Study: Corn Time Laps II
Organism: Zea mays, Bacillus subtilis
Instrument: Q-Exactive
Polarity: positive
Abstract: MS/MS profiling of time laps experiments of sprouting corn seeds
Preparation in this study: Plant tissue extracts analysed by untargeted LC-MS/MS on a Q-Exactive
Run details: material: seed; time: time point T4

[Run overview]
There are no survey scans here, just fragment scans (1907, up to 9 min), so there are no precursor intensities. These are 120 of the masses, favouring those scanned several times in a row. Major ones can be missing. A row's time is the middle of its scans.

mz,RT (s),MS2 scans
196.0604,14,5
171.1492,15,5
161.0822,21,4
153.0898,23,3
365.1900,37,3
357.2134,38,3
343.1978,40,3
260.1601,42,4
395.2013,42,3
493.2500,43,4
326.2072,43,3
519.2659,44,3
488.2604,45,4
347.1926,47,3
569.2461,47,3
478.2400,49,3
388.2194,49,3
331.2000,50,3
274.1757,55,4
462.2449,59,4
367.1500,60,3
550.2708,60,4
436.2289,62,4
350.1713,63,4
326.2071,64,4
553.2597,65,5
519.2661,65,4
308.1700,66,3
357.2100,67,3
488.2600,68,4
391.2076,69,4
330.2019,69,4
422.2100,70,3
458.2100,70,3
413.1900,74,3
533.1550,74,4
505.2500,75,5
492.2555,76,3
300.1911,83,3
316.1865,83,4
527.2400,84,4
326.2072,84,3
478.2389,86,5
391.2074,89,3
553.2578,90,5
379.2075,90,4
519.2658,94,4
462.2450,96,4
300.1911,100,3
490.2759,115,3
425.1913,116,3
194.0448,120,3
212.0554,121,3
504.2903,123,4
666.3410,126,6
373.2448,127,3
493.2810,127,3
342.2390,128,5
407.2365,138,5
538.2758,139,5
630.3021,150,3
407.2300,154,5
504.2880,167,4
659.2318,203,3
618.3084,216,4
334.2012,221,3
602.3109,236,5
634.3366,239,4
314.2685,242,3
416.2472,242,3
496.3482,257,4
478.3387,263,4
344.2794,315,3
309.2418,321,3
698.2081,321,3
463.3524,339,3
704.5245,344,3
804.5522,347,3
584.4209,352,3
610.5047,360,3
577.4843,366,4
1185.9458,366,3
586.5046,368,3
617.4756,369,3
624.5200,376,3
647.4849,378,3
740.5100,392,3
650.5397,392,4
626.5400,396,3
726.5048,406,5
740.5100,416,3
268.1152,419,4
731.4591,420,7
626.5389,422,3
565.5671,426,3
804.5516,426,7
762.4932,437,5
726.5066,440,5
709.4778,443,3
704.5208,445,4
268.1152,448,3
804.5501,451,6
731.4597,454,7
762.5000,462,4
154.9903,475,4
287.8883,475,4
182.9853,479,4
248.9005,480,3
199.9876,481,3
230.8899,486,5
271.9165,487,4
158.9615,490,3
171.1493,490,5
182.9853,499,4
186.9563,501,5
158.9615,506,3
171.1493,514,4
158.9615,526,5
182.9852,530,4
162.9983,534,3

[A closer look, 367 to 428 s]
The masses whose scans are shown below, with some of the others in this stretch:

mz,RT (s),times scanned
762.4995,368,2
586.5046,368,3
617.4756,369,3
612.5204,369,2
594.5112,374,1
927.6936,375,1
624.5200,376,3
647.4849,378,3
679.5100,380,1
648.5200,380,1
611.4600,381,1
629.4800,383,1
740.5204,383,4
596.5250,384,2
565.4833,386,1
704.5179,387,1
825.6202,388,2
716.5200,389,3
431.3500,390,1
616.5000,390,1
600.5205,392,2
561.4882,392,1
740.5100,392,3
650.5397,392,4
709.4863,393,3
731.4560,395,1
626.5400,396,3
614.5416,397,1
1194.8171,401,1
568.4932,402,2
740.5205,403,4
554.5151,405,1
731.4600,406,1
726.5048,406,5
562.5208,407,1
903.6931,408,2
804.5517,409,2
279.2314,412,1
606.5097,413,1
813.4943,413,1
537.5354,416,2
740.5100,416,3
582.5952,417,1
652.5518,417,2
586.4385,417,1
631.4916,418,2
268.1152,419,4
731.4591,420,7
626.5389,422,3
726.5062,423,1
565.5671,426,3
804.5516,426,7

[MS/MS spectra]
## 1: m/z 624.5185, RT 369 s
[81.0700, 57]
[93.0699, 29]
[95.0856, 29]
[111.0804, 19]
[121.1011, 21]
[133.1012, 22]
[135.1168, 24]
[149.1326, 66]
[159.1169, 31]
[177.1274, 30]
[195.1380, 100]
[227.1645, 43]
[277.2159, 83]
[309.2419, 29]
Ion C37H70NO6+, likely [M+NH4]+ of C37H66O6; structure open. Confidence 0.80.
Peaks:
  81.0700 = C6H9+
  93.0699 = C7H9+
  95.0856 = C7H11+
  111.0804 = C7H11O+
  121.1011 = C9H13+
  133.1012 = C10H13+
  135.1168 = C10H15+
  149.1326 = C11H17+
  159.1169 = C12H15+
  177.1274 = C12H17O+
  195.1380 = C12H19O2+
  227.1645 = C13H23O3+
  277.2159 = C18H29O2+
  309.2419 = C19H33O3+

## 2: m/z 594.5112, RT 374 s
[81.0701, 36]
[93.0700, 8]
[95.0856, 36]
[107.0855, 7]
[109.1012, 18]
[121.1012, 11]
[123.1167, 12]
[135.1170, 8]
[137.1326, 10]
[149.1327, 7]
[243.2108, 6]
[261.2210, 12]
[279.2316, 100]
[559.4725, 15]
Ion formula probably C36H68NO5+. Confidence 0.51.
Peaks:
  81.0701 = C6H9+
  93.0700 = C7H9+
  95.0856 = C7H11+
  107.0855 = C8H11+
  109.1012 = C8H13+
  121.1012 = C9H13+
  123.1167 = C9H15+
  135.1170 = C10H15+
  137.1326 = C10H17+
  149.1327 = C11H17+
  243.2108 = C18H27+
  261.2210 = C18H29O+
  279.2316 = C18H31O2+
  559.4725 = C36H63O4+ (loss of H2O + NH3)

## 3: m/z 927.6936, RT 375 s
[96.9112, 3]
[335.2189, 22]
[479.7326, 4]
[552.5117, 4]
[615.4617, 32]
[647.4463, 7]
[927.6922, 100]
Ion formula probably C54H96NaO10+.
Peaks:
  335.2189 = C18H32NaO4+
  647.4463 = C36H64NaO8+
  927.6922 = C54H96NaO10+ precursor

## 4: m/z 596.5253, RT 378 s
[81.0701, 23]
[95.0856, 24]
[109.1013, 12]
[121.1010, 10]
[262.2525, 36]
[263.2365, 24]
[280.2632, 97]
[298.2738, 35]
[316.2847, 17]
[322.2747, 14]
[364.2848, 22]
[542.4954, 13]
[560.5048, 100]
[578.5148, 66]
A weak lead: Cer 36:2;O4, C36H69NO5, [M+H]+. Confidence 0.61.
Peaks:
  81.0701 = C6H9+
  95.0856 = C7H11+
  109.1013 = C8H13+
  121.1010 = C9H13+
  262.2525 = C18H32N+
  263.2365 = C18H31O+
  280.2632 = C18H34NO+
  298.2738 = C18H36NO2+
  316.2847 = C18H38NO3+
  322.2747 = C20H36NO2+
  542.4954 = C36H64NO2+ (loss of 3 H2O)
  560.5048 = C36H66NO3+ (loss of 2 H2O)
  578.5148 = C36H68NO4+ (loss of H2O)

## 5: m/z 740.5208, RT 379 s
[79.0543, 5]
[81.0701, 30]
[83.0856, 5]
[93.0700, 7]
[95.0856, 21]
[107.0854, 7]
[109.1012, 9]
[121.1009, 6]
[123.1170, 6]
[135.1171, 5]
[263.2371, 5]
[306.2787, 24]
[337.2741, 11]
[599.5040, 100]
[M+H]+ of PE 36:4, C41H74NO8P (rule-based lipid annotation). Sum composition; the individual chains are not resolved.
Peaks:
  79.0543 = C6H7+
  81.0701 = C6H9+
  83.0856 = C6H11+
  93.0700 = C7H9+
  95.0856 = C7H11+
  107.0854 = C8H11+
  109.1012 = C8H13+
  121.1009 = C9H13+
  123.1170 = C9H15+
  135.1171 = C10H15+
  263.2371 = C18H31O+
  306.2787 = C20H36NO+
  337.2741 = C21H37O3+
  599.5040 = C39H67O4+ (loss of C2H8NO4P)

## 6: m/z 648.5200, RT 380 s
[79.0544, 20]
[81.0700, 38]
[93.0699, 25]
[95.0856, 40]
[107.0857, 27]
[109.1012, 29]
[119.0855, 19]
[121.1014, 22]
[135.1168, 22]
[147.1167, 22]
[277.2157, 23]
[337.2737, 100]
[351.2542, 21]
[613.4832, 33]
Ion formula probably C39H70NO6+.
Peaks:
  79.0544 = C6H7+
  81.0700 = C6H9+
  93.0699 = C7H9+
  95.0856 = C7H11+
  107.0857 = C8H11+
  109.1012 = C8H13+
  119.0855 = C9H11+
  121.1014 = C9H13+
  135.1168 = C10H15+
  147.1167 = C11H15+
  277.2157 = C18H29O2+
  337.2737 = C21H37O3+
  351.2542 = C21H35O4+
  613.4832 = C39H65O5+ (loss of H2O + NH3)

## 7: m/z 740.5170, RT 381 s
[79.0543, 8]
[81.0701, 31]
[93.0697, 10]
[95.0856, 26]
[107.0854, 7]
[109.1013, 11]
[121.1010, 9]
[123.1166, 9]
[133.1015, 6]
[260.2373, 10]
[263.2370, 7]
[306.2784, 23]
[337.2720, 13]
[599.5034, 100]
Ion C41H75NO8P+, likely [M+H]+ of C41H74NO8P; structure open. Confidence 0.97. Likely class: Glycerophospholipids.
Peaks:
  79.0543 = C6H7+
  81.0701 = C6H9+
  93.0697 = C7H9+
  95.0856 = C7H11+
  107.0854 = C8H11+
  109.1013 = C8H13+
  121.1010 = C9H13+
  123.1166 = C9H15+
  133.1015 = C10H13+
  260.2373 = C18H30N+
  263.2370 = C18H31O+
  306.2784 = C20H36NO+
  337.2720 = C21H37O3+
  599.5034 = C39H67O4+ (loss of C2H8NO4P)

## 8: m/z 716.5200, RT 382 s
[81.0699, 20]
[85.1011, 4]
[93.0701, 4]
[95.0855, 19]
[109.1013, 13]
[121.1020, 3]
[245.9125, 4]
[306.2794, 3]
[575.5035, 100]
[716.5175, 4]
Lipid: PE 34:2 (C39H74NO8P, [M+H]+).
Peaks:
  81.0699 = C6H9+
  85.1011 = C6H13+
  95.0855 = C7H11+
  109.1013 = C8H13+
  575.5035 = C37H67O4+ (loss of C2H8NO4P)
  716.5175 = C39H75NO8P+ precursor

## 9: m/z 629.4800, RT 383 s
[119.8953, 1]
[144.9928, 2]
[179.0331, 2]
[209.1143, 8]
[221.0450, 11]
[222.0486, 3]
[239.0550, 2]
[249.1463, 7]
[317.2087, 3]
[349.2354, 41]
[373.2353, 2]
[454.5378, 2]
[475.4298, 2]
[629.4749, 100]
Ion formula probably C35H66NO8+. What was isolated is the M+1 isotope of that ion.

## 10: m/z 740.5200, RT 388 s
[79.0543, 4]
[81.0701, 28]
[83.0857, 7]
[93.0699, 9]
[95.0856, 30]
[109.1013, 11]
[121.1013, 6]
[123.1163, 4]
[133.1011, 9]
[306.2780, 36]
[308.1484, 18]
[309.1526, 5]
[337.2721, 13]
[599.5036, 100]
PE 36:4, C41H74NO8P, [M+H]+; phosphatidylethanolamine by its class-specific fragments.
Peaks:
  79.0543 = C6H7+
  81.0701 = C6H9+
  83.0857 = C6H11+
  93.0699 = C7H9+
  95.0856 = C7H11+
  109.1013 = C8H13+
  121.1013 = C9H13+
  133.1011 = C10H13+
  306.2780 = C20H36NO+
  308.1484 = C16H22NO5+
  337.2721 = C21H37O3+
  599.5036 = C39H67O4+ (loss of C2H8NO4P)

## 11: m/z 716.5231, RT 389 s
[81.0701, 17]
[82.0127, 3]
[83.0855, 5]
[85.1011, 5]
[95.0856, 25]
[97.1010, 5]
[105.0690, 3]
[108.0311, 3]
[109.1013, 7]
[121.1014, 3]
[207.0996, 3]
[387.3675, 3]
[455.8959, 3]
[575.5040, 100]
PE 34:2, C39H74NO8P, [M+H]+; phosphatidylethanolamine by its class-specific fragments. Only the total of carbons and double bonds is known.
Peaks:
  81.0701 = C6H9+
  83.0855 = C6H11+
  85.1011 = C6H13+
  95.0856 = C7H11+
  97.1010 = C7H13+
  109.1013 = C8H13+
  575.5040 = C37H67O4+ (loss of C2H8NO4P)

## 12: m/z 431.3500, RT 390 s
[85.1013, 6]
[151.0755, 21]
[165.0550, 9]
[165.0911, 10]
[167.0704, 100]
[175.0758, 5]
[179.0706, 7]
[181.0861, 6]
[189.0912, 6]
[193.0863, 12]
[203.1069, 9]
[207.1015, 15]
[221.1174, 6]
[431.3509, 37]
Ion formula probably C28H47O3+. Confidence 0.78.
Ranked candidates for C28H46O3 [M+H]+:
  CC(=CCC1=C(O)C(C)=C(C)C(=O)C1=O)CCCC(C)CCCC(C)CCCC(C)C, p=0.14
  CC1=C(C)C2=C(CCC(C)(CCCC(C)CCCC(C)CCCC(C)C)O2)C(=O)C1=O, p=0.12
  something else, p=0.74
Peaks:
  85.1013 = C6H13+
  151.0755 = C9H11O2+
  165.0550 = C9H9O3+
  165.0911 = C10H13O2+
  167.0704 = C9H11O3+
  175.0758 = C11H11O2+
  179.0706 = C10H11O3+
  181.0861 = C10H13O3+
  189.0912 = C12H13O2+
  193.0863 = C11H13O3+
  203.1069 = C13H15O2+
  207.1015 = C12H15O3+
  221.1174 = C13H17O3+
  431.3509 = C28H47O3+ precursor

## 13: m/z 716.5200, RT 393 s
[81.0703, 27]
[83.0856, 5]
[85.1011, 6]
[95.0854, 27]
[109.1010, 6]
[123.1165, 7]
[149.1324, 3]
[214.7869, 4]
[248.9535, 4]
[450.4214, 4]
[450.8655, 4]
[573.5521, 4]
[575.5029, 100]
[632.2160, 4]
PE 34:2, C39H74NO8P, [M+H]+; phosphatidylethanolamine by its class-specific fragments. Only the total of carbons and double bonds is known.
Peaks:
  81.0703 = C6H9+
  83.0856 = C6H11+
  85.1011 = C6H13+
  95.0854 = C7H11+
  109.1010 = C8H13+
  123.1165 = C9H15+
  575.5029 = C37H67O4+ (loss of C2H8NO4P)

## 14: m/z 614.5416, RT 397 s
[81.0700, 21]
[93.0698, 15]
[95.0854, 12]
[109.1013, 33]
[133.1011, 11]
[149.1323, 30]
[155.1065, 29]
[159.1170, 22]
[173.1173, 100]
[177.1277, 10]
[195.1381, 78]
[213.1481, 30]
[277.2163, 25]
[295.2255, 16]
Fragments with one fitting formula: 159.1170 C12H15+, 149.1323 C11H17+, 133.1011 C10H13+, 109.1013 C8H13+, 95.0854 C7H11+, 93.0698 C7H9+, 81.0700 C6H9+.

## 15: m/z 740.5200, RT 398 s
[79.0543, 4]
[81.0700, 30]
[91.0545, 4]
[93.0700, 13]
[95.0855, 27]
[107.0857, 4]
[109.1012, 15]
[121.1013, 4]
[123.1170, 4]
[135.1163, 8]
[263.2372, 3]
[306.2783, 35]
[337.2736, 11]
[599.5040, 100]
Level 3: PE 36:4 | C41H74NO8P | [M+H]+. Sum composition; the individual chains are not resolved.
Peaks:
  79.0543 = C6H7+
  81.0700 = C6H9+
  93.0700 = C7H9+
  95.0855 = C7H11+
  107.0857 = C8H11+
  109.1012 = C8H13+
  121.1013 = C9H13+
  135.1163 = C10H15+
  306.2783 = C20H36NO+
  337.2736 = C21H37O3+
  599.5040 = C39H67O4+ (loss of C2H8NO4P)

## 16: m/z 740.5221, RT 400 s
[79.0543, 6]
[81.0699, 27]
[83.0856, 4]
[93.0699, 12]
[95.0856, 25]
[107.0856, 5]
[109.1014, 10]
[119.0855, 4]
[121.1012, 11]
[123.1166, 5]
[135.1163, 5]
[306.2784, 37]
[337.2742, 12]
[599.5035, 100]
phosphatidylethanolamine; PE 36:4; C41H74NO8P; [M+H]+. Only the total of carbons and double bonds is known.
Peaks:
  79.0543 = C6H7+
  81.0699 = C6H9+
  83.0856 = C6H11+
  93.0699 = C7H9+
  95.0856 = C7H11+
  107.0856 = C8H11+
  109.1014 = C8H13+
  119.0855 = C9H11+
  121.1012 = C9H13+
  123.1166 = C9H15+
  135.1163 = C10H15+
  306.2784 = C20H36NO+
  337.2742 = C21H37O3+
  599.5035 = C39H67O4+ (loss of C2H8NO4P)

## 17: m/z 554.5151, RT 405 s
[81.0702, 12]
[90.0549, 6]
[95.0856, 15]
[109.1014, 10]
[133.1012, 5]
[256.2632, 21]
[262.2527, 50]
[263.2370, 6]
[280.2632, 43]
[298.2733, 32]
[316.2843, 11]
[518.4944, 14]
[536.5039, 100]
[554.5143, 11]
A weak lead: Cer 34:1;O3, C34H67NO4, [M+H]+. Confidence 0.50.
Peaks:
  81.0702 = C6H9+
  90.0549 = C3H8NO2+
  95.0856 = C7H11+
  109.1014 = C8H13+
  133.1012 = C10H13+
  256.2632 = C16H34NO+
  262.2527 = C18H32N+
  263.2370 = C18H31O+
  280.2632 = C18H34NO+
  298.2733 = C18H36NO2+
  316.2843 = C18H38NO3+
  518.4944 = C34H64NO2+ (loss of 2 H2O)
  536.5039 = C34H66NO3+ (loss of H2O)
  554.5143 = C34H68NO4+ precursor

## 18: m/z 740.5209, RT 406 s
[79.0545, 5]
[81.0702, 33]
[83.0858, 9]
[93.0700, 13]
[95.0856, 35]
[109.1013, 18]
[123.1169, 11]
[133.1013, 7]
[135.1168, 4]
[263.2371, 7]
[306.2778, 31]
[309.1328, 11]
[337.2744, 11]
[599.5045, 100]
phosphatidylethanolamine; PE 36:4; C41H74NO8P; [M+H]+. Only the total of carbons and double bonds is known.
Peaks:
  79.0545 = C6H7+
  81.0702 = C6H9+
  83.0858 = C6H11+
  93.0700 = C7H9+
  95.0856 = C7H11+
  109.1013 = C8H13+
  123.1169 = C9H15+
  133.1013 = C10H13+
  263.2371 = C18H31O+
  306.2778 = C20H36NO+
  337.2744 = C21H37O3+
  599.5045 = C39H67O4+ (loss of C2H8NO4P)

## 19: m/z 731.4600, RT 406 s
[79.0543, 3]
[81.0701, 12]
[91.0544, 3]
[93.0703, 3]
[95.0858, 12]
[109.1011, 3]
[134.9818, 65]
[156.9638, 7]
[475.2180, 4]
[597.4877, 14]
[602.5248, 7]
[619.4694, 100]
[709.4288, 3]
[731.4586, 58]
Ion C40H69NaO8P+, likely [M+Na]+ of C40H69O8P; structure open. Confidence 0.92. Likely class: Glycerophospholipids.
Peaks:
  81.0701 = C6H9+
  95.0858 = C7H11+
  134.9818 = CH5NaO4P+
  731.4586 = C40H69NaO8P+ precursor

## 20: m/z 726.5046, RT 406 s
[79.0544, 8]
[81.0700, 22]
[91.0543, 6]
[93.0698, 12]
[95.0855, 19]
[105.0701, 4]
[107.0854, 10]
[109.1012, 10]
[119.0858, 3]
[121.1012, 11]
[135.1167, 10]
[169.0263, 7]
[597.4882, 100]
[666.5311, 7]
Appears at about the same time as scan 19, and together they fit one molecule, C40H69O8P, as [M+Na]+ there and [M+NH4]+ here. [M+NH4]+ of C40H69O8P; a weak lead is CCC=CCC=CCC=CCCCCCCCC(=O)OC(COC(=O)CCCCCCCC=CCC=CCCCCC)COP(=O)(O)OC or something close to it. Confidence 0.65. Likely class: Glycerophospholipids.
Peaks:
  79.0544 = C6H7+
  81.0700 = C6H9+
  91.0543 = C7H7+
  93.0698 = C7H9+
  95.0855 = C7H11+
  107.0854 = C8H11+
  109.1012 = C8H13+
  121.1012 = C9H13+
  135.1167 = C10H15+
  169.0263 = C4H10O5P+

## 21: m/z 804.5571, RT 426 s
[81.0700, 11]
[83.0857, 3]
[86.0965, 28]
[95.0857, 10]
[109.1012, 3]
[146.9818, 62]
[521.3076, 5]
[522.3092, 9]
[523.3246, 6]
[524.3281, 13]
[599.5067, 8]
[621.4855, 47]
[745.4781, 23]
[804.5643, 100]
Fragments with one fitting formula: 95.0857 C7H11+, 86.0965 C5H12N+, 81.0700 C6H9+. Often a marker: 86.0965 (leucine or isoleucine immonium); isomers are possible.

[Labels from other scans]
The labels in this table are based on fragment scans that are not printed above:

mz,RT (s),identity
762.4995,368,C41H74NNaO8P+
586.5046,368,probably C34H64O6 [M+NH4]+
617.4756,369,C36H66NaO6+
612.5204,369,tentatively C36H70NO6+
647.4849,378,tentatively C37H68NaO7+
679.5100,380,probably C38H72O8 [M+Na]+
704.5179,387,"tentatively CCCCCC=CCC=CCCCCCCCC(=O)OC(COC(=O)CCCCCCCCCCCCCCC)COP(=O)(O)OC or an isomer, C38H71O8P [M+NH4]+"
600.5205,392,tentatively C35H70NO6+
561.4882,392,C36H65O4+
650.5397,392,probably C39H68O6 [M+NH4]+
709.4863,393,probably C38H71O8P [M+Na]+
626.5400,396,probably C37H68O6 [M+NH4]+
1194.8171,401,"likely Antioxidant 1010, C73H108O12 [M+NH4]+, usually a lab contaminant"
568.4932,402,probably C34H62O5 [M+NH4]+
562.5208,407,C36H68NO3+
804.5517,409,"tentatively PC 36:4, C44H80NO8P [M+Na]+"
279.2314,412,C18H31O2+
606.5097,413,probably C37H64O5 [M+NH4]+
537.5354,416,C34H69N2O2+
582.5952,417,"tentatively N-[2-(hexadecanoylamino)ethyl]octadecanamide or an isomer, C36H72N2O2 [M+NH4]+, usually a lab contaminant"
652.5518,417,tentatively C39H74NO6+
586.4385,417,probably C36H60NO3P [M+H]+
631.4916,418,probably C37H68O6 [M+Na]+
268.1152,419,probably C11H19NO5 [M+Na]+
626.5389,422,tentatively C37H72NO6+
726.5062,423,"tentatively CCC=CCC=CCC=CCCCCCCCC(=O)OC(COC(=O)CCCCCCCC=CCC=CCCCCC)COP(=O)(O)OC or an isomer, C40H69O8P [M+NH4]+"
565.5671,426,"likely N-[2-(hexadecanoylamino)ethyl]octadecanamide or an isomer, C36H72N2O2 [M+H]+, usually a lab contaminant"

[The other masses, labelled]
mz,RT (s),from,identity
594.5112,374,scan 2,tentatively C36H68NO5+
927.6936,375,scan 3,tentatively C54H96NaO10+
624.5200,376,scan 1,probably C37H66O6 [M+NH4]+
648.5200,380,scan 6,tentatively C39H70NO6+
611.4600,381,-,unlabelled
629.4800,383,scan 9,perhaps an isotope peak of C35H66NO8+
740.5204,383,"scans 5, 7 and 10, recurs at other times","PE 36:4, C41H74NO8P [M+H]+ (perhaps background, or a peak's tail)"
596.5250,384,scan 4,"tentatively Cer 36:2;O4, C36H69NO5 [M+H]+"
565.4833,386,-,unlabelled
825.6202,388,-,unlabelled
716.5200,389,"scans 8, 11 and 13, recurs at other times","PE 34:2, C39H74NO8P [M+H]+ (perhaps background, or a peak's tail)"
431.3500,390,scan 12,tentatively C28H47O3+
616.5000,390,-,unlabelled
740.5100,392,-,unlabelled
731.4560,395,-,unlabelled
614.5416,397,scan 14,unlabelled
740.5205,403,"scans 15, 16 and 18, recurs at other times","PE 36:4, C41H74NO8P [M+H]+ (perhaps background, or a peak's tail)"
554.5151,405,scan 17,"tentatively Cer 34:1;O3, C34H67NO4 [M+H]+"
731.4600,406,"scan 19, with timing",probably [M+Na]+ of the molecule that gives 726.5048 (C40H69O8P)
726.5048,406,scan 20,"tentatively CCC=CCC=CCC=CCCCCCCCC(=O)OC(COC(=O)CCCCCCCC=CCC=CCCCCC)COP(=O)(O)OC or an isomer, C40H69O8P [M+NH4]+"
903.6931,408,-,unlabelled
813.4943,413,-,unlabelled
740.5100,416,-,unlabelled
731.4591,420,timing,probably [M+Na]+ of the molecule that gives 726.5062 (C40H69O8P)
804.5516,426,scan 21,unlabelled

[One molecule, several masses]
- At 406 s, 2 masses probably come from one molecule, tentatively CCC=CCC=CCC=CCCCCCCCC(=O)OC(COC(=O)CCCCCCCC=CCC=CCCCCC)COP(=O)(O)OC or an isomer (C40H69O8P): 726.5048 [M+NH4]+ and 731.4600 [M+Na]+.
- At 423 s, 2 masses probably come from one molecule, tentatively CCC=CCC=CCC=CCCCCCCCC(=O)OC(COC(=O)CCCCCCCC=CCC=CCCCCC)COP(=O)(O)OC or an isomer (C40H69O8P): 726.5062 [M+NH4]+ and 731.4591 [M+Na]+.